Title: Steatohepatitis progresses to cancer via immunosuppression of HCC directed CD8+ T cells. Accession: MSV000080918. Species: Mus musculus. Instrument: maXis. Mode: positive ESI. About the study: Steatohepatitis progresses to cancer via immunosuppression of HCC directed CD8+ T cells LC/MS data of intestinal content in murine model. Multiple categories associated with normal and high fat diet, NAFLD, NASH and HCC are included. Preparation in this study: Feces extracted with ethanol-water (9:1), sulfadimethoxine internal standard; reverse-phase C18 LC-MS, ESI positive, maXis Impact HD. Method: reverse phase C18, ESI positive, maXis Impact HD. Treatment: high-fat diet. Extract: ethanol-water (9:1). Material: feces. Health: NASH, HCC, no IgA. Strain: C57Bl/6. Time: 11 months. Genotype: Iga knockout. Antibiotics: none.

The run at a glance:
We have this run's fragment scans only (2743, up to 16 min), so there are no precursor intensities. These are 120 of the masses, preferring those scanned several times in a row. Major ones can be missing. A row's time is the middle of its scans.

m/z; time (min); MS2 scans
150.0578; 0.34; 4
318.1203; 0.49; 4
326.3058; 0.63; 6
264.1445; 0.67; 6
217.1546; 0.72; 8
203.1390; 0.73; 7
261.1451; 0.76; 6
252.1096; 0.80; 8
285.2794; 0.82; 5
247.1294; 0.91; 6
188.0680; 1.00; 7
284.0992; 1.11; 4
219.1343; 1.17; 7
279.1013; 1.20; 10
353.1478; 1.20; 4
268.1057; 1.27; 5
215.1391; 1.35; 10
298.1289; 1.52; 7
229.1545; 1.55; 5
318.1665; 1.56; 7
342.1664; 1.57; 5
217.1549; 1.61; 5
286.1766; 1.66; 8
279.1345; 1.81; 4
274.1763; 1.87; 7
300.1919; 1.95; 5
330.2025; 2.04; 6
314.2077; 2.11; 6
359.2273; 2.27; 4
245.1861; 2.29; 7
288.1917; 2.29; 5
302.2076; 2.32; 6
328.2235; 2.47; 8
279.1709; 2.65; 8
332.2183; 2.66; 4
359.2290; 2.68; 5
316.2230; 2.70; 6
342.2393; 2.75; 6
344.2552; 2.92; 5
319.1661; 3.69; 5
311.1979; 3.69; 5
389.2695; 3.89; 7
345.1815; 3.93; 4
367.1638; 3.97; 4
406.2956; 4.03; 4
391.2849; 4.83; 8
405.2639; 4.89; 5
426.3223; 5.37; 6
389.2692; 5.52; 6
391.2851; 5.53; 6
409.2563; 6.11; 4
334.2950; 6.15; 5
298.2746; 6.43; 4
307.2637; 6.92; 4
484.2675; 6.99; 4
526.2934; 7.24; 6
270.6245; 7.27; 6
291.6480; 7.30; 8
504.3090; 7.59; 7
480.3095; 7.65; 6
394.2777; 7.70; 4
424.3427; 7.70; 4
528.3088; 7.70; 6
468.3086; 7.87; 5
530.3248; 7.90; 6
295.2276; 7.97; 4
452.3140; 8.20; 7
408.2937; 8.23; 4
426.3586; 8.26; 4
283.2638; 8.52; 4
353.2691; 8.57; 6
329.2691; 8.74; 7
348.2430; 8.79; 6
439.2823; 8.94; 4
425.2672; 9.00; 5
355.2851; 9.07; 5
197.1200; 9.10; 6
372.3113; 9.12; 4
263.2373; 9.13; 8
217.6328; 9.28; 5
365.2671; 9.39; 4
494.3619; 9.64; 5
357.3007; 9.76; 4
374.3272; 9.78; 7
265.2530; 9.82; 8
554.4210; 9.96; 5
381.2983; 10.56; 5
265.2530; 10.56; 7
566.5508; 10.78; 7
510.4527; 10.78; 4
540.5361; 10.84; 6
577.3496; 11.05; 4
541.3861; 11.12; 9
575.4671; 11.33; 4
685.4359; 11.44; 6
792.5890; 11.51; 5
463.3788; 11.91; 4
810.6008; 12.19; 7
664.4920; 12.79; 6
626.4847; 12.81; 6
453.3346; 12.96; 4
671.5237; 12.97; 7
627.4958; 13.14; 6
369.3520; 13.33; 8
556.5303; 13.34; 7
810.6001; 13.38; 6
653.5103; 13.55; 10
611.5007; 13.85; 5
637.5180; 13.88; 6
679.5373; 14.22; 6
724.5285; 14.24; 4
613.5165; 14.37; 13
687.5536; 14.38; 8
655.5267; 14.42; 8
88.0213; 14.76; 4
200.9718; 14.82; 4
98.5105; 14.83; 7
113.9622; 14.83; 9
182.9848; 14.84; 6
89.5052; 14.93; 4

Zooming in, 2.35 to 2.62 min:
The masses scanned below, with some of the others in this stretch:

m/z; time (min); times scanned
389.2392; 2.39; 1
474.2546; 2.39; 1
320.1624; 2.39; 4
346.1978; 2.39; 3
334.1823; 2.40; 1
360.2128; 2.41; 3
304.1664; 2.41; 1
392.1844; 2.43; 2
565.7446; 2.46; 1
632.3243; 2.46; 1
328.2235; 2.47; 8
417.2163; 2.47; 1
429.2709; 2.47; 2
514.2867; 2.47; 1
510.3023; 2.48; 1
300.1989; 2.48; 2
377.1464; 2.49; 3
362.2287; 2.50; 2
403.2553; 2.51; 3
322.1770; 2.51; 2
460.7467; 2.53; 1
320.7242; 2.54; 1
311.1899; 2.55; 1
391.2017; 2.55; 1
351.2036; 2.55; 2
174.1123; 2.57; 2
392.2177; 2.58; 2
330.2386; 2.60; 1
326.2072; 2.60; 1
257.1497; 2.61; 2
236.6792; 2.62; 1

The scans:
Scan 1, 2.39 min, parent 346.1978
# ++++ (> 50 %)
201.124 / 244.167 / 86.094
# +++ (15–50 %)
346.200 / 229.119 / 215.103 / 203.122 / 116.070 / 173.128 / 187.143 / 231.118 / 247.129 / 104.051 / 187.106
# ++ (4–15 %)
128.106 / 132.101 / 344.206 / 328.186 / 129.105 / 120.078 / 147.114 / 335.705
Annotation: Ion C15H28N3O6+, likely [M+H]+ of C15H27N3O6; structure open.
Peak assignments: 346.200 precursor; 328.186 C15H26N3O5+; 247.129 C10H19N2O5+; 229.119 C10H17N2O4+; 201.124 C9H17N2O3+; 187.143 C9H19N2O2+; 187.106 C8H15N2O3+; 173.128 C8H17N2O2+; 132.101 C6H14NO2+; 116.070 C5H10NO2+

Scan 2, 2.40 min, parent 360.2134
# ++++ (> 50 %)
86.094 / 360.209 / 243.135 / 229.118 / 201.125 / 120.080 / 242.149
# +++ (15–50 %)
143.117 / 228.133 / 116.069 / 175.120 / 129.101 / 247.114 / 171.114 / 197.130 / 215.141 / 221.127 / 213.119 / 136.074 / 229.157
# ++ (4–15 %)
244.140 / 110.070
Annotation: Fragments with one fitting formula: 120.080 C8H10N+.

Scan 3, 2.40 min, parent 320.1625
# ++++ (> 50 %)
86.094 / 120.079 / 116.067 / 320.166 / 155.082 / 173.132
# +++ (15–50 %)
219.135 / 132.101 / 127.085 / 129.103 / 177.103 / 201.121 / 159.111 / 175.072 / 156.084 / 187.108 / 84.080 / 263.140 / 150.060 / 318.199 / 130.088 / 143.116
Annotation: Fragments with one fitting formula: 173.132 C13H17+.

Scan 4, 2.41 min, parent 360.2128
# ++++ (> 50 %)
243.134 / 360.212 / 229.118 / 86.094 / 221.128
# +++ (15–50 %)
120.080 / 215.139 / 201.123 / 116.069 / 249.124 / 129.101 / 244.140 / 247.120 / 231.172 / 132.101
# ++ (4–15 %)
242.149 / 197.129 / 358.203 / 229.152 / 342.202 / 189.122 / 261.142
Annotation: Ion C16H30N3O6+, likely [M+H]+ of C16H29N3O6; structure open.
Peak assignments: 360.212 precursor; 342.202 C16H28N3O5+; 247.120 C14H17NO3+•; 243.134 C11H19N2O4+; 242.149 C11H20N3O3+; 231.172 C14H21N3+•; 229.118 C10H17N2O4+; 215.139 C10H19N2O3+; 201.123 C9H17N2O3+; 197.129 C10H17N2O2+; 189.122 C8H17N2O3+; 129.101 C6H13N2O+; 120.080 C8H10N+

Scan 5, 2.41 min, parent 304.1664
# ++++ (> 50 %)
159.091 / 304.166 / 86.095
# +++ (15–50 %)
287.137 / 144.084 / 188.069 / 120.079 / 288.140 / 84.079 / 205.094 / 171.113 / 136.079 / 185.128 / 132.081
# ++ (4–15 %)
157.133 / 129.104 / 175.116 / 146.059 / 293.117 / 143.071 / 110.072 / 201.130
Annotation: Tentatively Val-trp, CC(C)C(N)C(=O)NC(Cc1c[nH]c2ccccc12)C(=O)O or a related isomer (C16H21N3O3, [M+H]+). This scan alone may not settle the call.
Peak assignments: 304.166 precursor; 287.137 C16H19N2O3+; 185.128 C9H17N2O2+; 171.113 C8H15N2O2+; 159.091 C10H11N2+; 157.133 C8H17N2O+; 146.059 C9H8NO+; 132.081 C9H10N+; 110.072 C5H8N3+
Possible structures for C16H21N3O3 [M+H]+ (probability): Val-trp, CC(C)C(N)C(=O)NC(Cc1c[nH]c2ccccc12)C(=O)O (0.17); 2-(2-aminopentanoylamino)-3-(1H-indol-3-yl)propanoic acid, CCCC(N)C(=O)NC(Cc1c[nH]c2ccccc12)C(=O)O (0.16); tryptophylvaline, CC(C)C(NC(=O)C(N)Cc1c[nH]c2ccccc12)C(=O)O (0.03); none of these (0.64)

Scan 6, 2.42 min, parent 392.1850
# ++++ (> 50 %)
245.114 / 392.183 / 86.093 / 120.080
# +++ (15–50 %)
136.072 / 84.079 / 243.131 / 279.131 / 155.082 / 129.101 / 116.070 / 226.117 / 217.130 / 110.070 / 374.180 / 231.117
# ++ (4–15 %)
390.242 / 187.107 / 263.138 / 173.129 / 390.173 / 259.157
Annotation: Tentative composition C24H26NO4+. Possibly formed in the source.

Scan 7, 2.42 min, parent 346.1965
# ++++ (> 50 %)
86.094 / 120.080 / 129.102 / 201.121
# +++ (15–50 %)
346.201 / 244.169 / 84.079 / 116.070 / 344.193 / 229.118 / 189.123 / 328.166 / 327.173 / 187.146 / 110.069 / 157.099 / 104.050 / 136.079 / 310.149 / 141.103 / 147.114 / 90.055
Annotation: Ion formula C15H28N3O6+; adduct and structure open. This scan alone may not settle the call.

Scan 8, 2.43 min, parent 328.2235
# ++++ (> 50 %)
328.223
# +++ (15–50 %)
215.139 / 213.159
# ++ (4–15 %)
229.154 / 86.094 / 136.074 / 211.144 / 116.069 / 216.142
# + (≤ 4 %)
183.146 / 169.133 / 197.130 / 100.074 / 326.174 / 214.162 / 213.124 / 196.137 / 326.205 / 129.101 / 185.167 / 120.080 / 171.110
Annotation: Tentatively Ile-Pro-Val, CCC(C)C(N)C(=O)N1CCCC1C(=O)NC(C(=O)O)C(C)C or a related isomer (C16H29N3O4, [M+H]+).
Peak assignments: 328.223 precursor; 229.154 C11H21N2O3+; 215.139 C10H19N2O3+; 213.159 C11H21N2O2+; 211.144 C11H19N2O2+; 169.133 C9H17N2O+
Possible structures for C16H29N3O4 [M+H]+ (probability): Ile-Pro-Val, CCC(C)C(N)C(=O)N1CCCC1C(=O)NC(C(=O)O)C(C)C (0.14); Leu-Pro-Val, CC(C)CC(N)C(=O)N1CCCC1C(=O)NC(C(=O)O)C(C)C (0.06); Leu-Val-Pro, CC(C)CC(N)C(=O)NC(C(=O)N1CCCC1C(=O)O)C(C)C (0.03); none of these (0.77)

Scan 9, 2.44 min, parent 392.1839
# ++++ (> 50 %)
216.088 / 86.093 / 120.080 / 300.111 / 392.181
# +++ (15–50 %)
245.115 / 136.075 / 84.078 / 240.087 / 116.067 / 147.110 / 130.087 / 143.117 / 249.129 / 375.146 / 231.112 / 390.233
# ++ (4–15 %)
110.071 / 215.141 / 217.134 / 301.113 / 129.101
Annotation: Fragments with one fitting formula: 136.075 C8H10NO+, 120.080 C8H10N+.

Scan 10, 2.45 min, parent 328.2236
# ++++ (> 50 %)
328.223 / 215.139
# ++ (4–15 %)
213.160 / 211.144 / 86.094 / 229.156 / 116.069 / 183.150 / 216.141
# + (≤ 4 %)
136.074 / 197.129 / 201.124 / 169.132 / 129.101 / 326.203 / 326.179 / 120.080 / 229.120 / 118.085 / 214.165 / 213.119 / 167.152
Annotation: Tentatively Ile-Pro-Val, CCC(C)C(N)C(=O)N1CCCC1C(=O)NC(C(=O)O)C(C)C or a related isomer (C16H29N3O4, [M+H]+).
Peak assignments: 328.223 precursor; 229.156 C14H19N3+•; 215.139 C10H19N2O3+; 213.160 C11H21N2O2+; 211.144 C11H19N2O2+; 201.124 C9H17N2O3+; 197.129 C10H17N2O2+
Possible structures for C16H29N3O4 [M+H]+ (probability): Ile-Pro-Val, CCC(C)C(N)C(=O)N1CCCC1C(=O)NC(C(=O)O)C(C)C (0.14); Leu-Pro-Val, CC(C)CC(N)C(=O)N1CCCC1C(=O)NC(C(=O)O)C(C)C (0.06); Leu-Val-Pro, CC(C)CC(N)C(=O)NC(C(=O)N1CCCC1C(=O)O)C(C)C (0.03); none of these (0.77)

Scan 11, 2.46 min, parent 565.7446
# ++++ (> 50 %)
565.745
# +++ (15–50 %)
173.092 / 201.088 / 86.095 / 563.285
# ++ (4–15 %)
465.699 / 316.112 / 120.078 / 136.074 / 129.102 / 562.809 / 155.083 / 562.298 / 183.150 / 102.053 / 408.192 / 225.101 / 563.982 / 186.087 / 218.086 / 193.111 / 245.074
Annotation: Fragments with one fitting formula: 173.092 C7H13N2O3+, 129.102 C6H13N2O+.

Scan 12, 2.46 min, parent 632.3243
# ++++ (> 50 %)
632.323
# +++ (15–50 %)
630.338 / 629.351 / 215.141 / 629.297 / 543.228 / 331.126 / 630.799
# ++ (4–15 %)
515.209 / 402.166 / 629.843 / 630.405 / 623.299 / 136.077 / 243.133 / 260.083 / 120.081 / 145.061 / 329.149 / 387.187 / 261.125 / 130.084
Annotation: Fragments with one fitting formula: 145.061 C5H9N2O3+, 120.081 C8H10N+.

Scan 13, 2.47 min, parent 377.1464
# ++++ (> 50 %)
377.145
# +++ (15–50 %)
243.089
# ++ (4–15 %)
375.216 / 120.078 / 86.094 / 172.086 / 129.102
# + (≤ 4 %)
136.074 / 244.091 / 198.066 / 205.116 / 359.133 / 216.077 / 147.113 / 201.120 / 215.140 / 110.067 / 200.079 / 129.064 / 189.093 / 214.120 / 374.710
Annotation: [M+H]+ of C17H20N4O6, probably Riboflavin, Cc1cc2nc3c(=O)[nH]c(=O)nc-3n(CC(O)C(O)C(O)CO)c2cc1C. Class: Pteridines and derivatives.
Peak assignments: 377.145 precursor; 359.133 C17H19N4O5+; 243.089 C14H13NO3+•; 198.066 C11H8N3O+; 172.086 C10H10N3+; 147.113 C6H15N2O2+; 136.074 C8H10NO+; 129.102 C6H13N2O+
Possible structures for C17H20N4O6 [M+H]+ (probability): Riboflavin, Cc1cc2nc3c(=O)[nH]c(=O)nc-3n(CC(O)C(O)C(O)CO)c2cc1C (0.83); none of these (0.17)

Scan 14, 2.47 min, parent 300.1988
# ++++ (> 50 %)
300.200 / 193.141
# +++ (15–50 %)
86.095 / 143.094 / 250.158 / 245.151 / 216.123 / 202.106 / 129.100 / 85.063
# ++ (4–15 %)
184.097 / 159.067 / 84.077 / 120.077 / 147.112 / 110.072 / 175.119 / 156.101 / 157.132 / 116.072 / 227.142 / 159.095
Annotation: Fragments with one fitting formula: 147.112 C6H15N2O2+.

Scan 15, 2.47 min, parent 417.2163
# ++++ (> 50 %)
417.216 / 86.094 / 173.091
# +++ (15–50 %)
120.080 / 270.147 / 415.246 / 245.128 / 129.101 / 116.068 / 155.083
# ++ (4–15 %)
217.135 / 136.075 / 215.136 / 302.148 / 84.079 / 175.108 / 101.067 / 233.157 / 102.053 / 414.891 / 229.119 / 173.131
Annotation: Fragments with one fitting formula: 173.091 C7H13N2O3+.

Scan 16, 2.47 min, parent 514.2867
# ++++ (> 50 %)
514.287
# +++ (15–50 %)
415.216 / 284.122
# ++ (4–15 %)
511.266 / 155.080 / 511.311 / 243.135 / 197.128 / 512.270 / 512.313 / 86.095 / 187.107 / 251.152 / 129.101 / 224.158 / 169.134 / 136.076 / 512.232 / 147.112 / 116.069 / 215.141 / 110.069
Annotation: Ion C23H40N5O8+, likely [M+H]+ of C23H39N5O8; structure open. This scan alone may not settle the call.
Peak assignments: 514.287 precursor; 415.216 C18H31N4O7+; 243.135 C14H17N3O+•; 215.141 C13H17N3+•; 197.128 C10H17N2O2+; 187.107 C8H15N2O3+; 155.080 C7H11N2O2+; 147.112 C6H15N2O2+

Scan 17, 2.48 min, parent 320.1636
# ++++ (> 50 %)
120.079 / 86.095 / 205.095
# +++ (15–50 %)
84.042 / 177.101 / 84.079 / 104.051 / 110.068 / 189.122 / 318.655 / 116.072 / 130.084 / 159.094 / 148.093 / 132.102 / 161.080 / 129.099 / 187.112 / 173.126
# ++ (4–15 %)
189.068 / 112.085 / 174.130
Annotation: Ion formula C13H26N3O4S+; adduct and structure open. This scan alone may not settle the call.

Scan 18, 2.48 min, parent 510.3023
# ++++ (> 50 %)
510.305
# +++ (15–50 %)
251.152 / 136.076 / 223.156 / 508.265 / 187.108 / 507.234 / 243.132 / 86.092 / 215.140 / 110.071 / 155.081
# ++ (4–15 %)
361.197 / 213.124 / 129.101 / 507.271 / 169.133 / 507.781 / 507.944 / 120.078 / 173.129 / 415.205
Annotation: Tentative composition C23H40N7O6+. This scan alone may not settle the call.
Peak assignments: 510.305 precursor; 361.197 C17H25N6O3+; 251.152 C14H21NO3+•; 243.132 C11H19N2O4+; 223.156 C13H21NO2+•; 215.140 C13H17N3+•; 173.129 C8H17N2O2+; 169.133 C9H17N2O+; 155.081 C7H11N2O2+; 136.076 C8H10NO+; 129.101 C6H13N2O+; 110.071 C5H8N3+

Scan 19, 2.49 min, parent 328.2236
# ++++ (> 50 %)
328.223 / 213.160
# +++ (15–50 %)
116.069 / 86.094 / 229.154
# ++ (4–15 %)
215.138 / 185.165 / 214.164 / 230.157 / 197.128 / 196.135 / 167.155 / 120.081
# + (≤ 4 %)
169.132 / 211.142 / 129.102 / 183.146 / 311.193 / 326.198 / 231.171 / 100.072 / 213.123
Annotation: Ion C16H30N3O4+, likely [M+H]+ of C16H29N3O4; structure open. This scan alone may not settle the call.
Peak assignments: 328.223 precursor; 229.154 C11H21N2O3+; 215.138 C10H19N2O3+; 213.160 C11H21N2O2+; 197.128 C10H17N2O2+; 185.165 C10H21N2O+; 169.132 C9H17N2O+; 167.155 C10H19N2+; 129.102 C6H13N2O+; 120.081 C8H10N+

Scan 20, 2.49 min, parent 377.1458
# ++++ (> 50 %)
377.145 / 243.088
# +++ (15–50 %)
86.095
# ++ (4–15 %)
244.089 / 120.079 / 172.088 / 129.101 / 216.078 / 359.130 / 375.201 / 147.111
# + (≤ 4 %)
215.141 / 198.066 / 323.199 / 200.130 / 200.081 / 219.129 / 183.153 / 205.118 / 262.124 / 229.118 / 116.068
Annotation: [M+H]+ of C17H20N4O6, probably Riboflavin, Cc1cc2nc3c(=O)[nH]c(=O)nc-3n(CC(O)C(O)C(O)CO)c2cc1C. Class: Pteridines and derivatives.
Peak assignments: 377.145 precursor; 243.088 C14H13NO3+•; 229.118 C10H17N2O4+; 216.078 C13H12O3+•; 200.081 C11H10N3O+; 198.066 C11H8N3O+; 172.088 C12H12O+•
Possible structures for C17H20N4O6 [M+H]+ (probability): Riboflavin, Cc1cc2nc3c(=O)[nH]c(=O)nc-3n(CC(O)C(O)C(O)CO)c2cc1C (0.83); none of these (0.17)

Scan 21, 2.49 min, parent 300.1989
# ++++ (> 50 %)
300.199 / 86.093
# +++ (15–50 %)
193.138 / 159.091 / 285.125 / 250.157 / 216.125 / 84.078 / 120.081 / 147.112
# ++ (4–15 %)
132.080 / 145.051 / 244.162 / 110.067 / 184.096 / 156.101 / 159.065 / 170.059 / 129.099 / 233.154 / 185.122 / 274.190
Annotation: Fragments with one fitting formula: 147.112 C6H15N2O2+.

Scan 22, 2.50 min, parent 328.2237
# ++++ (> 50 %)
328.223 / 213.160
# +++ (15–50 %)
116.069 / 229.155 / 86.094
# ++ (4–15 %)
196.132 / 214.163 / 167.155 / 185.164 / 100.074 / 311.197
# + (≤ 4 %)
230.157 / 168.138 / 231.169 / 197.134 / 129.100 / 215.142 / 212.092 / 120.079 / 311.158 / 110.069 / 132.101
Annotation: Ion C16H30N3O4+, likely [M+H]+ of C16H29N3O4; structure open. Class: Carboxylic acids and derivatives.
Peak assignments: 328.223 precursor; 311.197 C16H27N2O4+; 229.155 C11H21N2O3+; 213.160 C11H21N2O2+; 196.132 C11H18NO2+; 185.164 C10H21N2O+; 168.138 C10H18NO+; 167.155 C10H19N2+; 116.069 C5H10NO2+; 100.074 C5H10NO+
Possible structures for C16H29N3O4 [M+H]+ (probability): Val-Leu-Pro, CC(C)CC(NC(=O)C(N)C(C)C)C(=O)N1CCCC1C(=O)O (0.15); Val-Ile-Pro, CCC(C)C(NC(=O)C(N)C(C)C)C(=O)N1CCCC1C(=O)O (0.10); Ile-Val-Pro, CCC(C)C(N)C(=O)NC(C(=O)N1CCCC1C(=O)O)C(C)C (0.05); Leu-Val-Pro, CC(C)CC(N)C(=O)NC(C(=O)N1CCCC1C(=O)O)C(C)C (0.05); none of these (0.65)

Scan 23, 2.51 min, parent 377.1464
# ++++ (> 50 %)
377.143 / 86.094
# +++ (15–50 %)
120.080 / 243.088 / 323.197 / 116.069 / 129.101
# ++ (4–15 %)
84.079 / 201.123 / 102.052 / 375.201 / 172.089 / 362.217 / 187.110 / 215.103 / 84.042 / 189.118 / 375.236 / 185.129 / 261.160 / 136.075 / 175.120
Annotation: Ion formula C17H21N4O6+; adduct and structure open. This scan alone may not settle the call.

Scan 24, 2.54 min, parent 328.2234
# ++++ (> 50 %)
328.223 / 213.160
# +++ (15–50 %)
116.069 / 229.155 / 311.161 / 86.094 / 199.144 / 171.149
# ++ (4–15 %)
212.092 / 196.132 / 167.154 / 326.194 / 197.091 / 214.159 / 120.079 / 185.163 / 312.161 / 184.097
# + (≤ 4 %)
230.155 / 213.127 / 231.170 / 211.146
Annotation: Ion C16H30N3O4+, likely [M+H]+ of C16H29N3O4; structure open. Class: Carboxylic acids and derivatives.
Peak assignments: 328.223 precursor; 231.170 C11H23N2O3+; 229.155 C11H21N2O3+; 214.159 C15H20N+; 213.160 C11H21N2O2+; 213.127 C15H17O+; 212.092 C10H14NO4+; 199.144 C10H19N2O2+; 197.091 C9H13N2O3+; 196.132 C11H18NO2+; 185.163 C10H21N2O+; 184.097 C9H14NO3+; 171.149 C9H19N2O+; 167.154 C10H19N2+; 116.069 C5H10NO2+

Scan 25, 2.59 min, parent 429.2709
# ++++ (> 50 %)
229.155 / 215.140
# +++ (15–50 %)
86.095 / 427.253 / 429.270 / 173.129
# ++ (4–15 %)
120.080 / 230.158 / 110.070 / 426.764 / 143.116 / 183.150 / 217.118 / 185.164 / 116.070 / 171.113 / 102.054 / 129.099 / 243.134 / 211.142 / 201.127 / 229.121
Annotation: Tentative composition C20H37N4O6+.

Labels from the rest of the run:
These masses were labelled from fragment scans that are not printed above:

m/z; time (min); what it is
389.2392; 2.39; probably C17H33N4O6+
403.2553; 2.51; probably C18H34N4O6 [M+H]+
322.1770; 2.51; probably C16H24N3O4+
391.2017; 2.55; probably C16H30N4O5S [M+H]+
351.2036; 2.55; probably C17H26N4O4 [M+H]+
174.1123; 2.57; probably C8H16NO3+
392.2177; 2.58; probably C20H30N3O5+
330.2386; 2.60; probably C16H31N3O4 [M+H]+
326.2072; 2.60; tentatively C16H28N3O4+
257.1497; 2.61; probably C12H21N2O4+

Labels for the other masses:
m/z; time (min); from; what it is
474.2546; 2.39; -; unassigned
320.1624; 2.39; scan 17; probably C13H26N3O4S+
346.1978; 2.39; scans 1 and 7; probably C15H27N3O6 [M+H]+
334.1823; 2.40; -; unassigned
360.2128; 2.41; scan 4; probably C16H29N3O6 [M+H]+
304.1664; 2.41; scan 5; tentatively Val-trp or an isomer, C16H21N3O3 [M+H]+
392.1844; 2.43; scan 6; tentatively C24H26NO4+
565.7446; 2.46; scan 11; unassigned
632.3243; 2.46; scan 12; unassigned
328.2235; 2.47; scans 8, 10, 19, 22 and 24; tentatively Ile-Pro-Val or an isomer, C16H29N3O4 [M+H]+
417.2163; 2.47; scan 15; unassigned
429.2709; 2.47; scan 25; tentatively C20H37N4O6+
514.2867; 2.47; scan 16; probably C23H39N5O8 [M+H]+
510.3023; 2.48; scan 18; tentatively C23H40N7O6+
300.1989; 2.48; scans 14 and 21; unassigned
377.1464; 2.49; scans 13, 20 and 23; likely Riboflavin, C17H20N4O6 [M+H]+
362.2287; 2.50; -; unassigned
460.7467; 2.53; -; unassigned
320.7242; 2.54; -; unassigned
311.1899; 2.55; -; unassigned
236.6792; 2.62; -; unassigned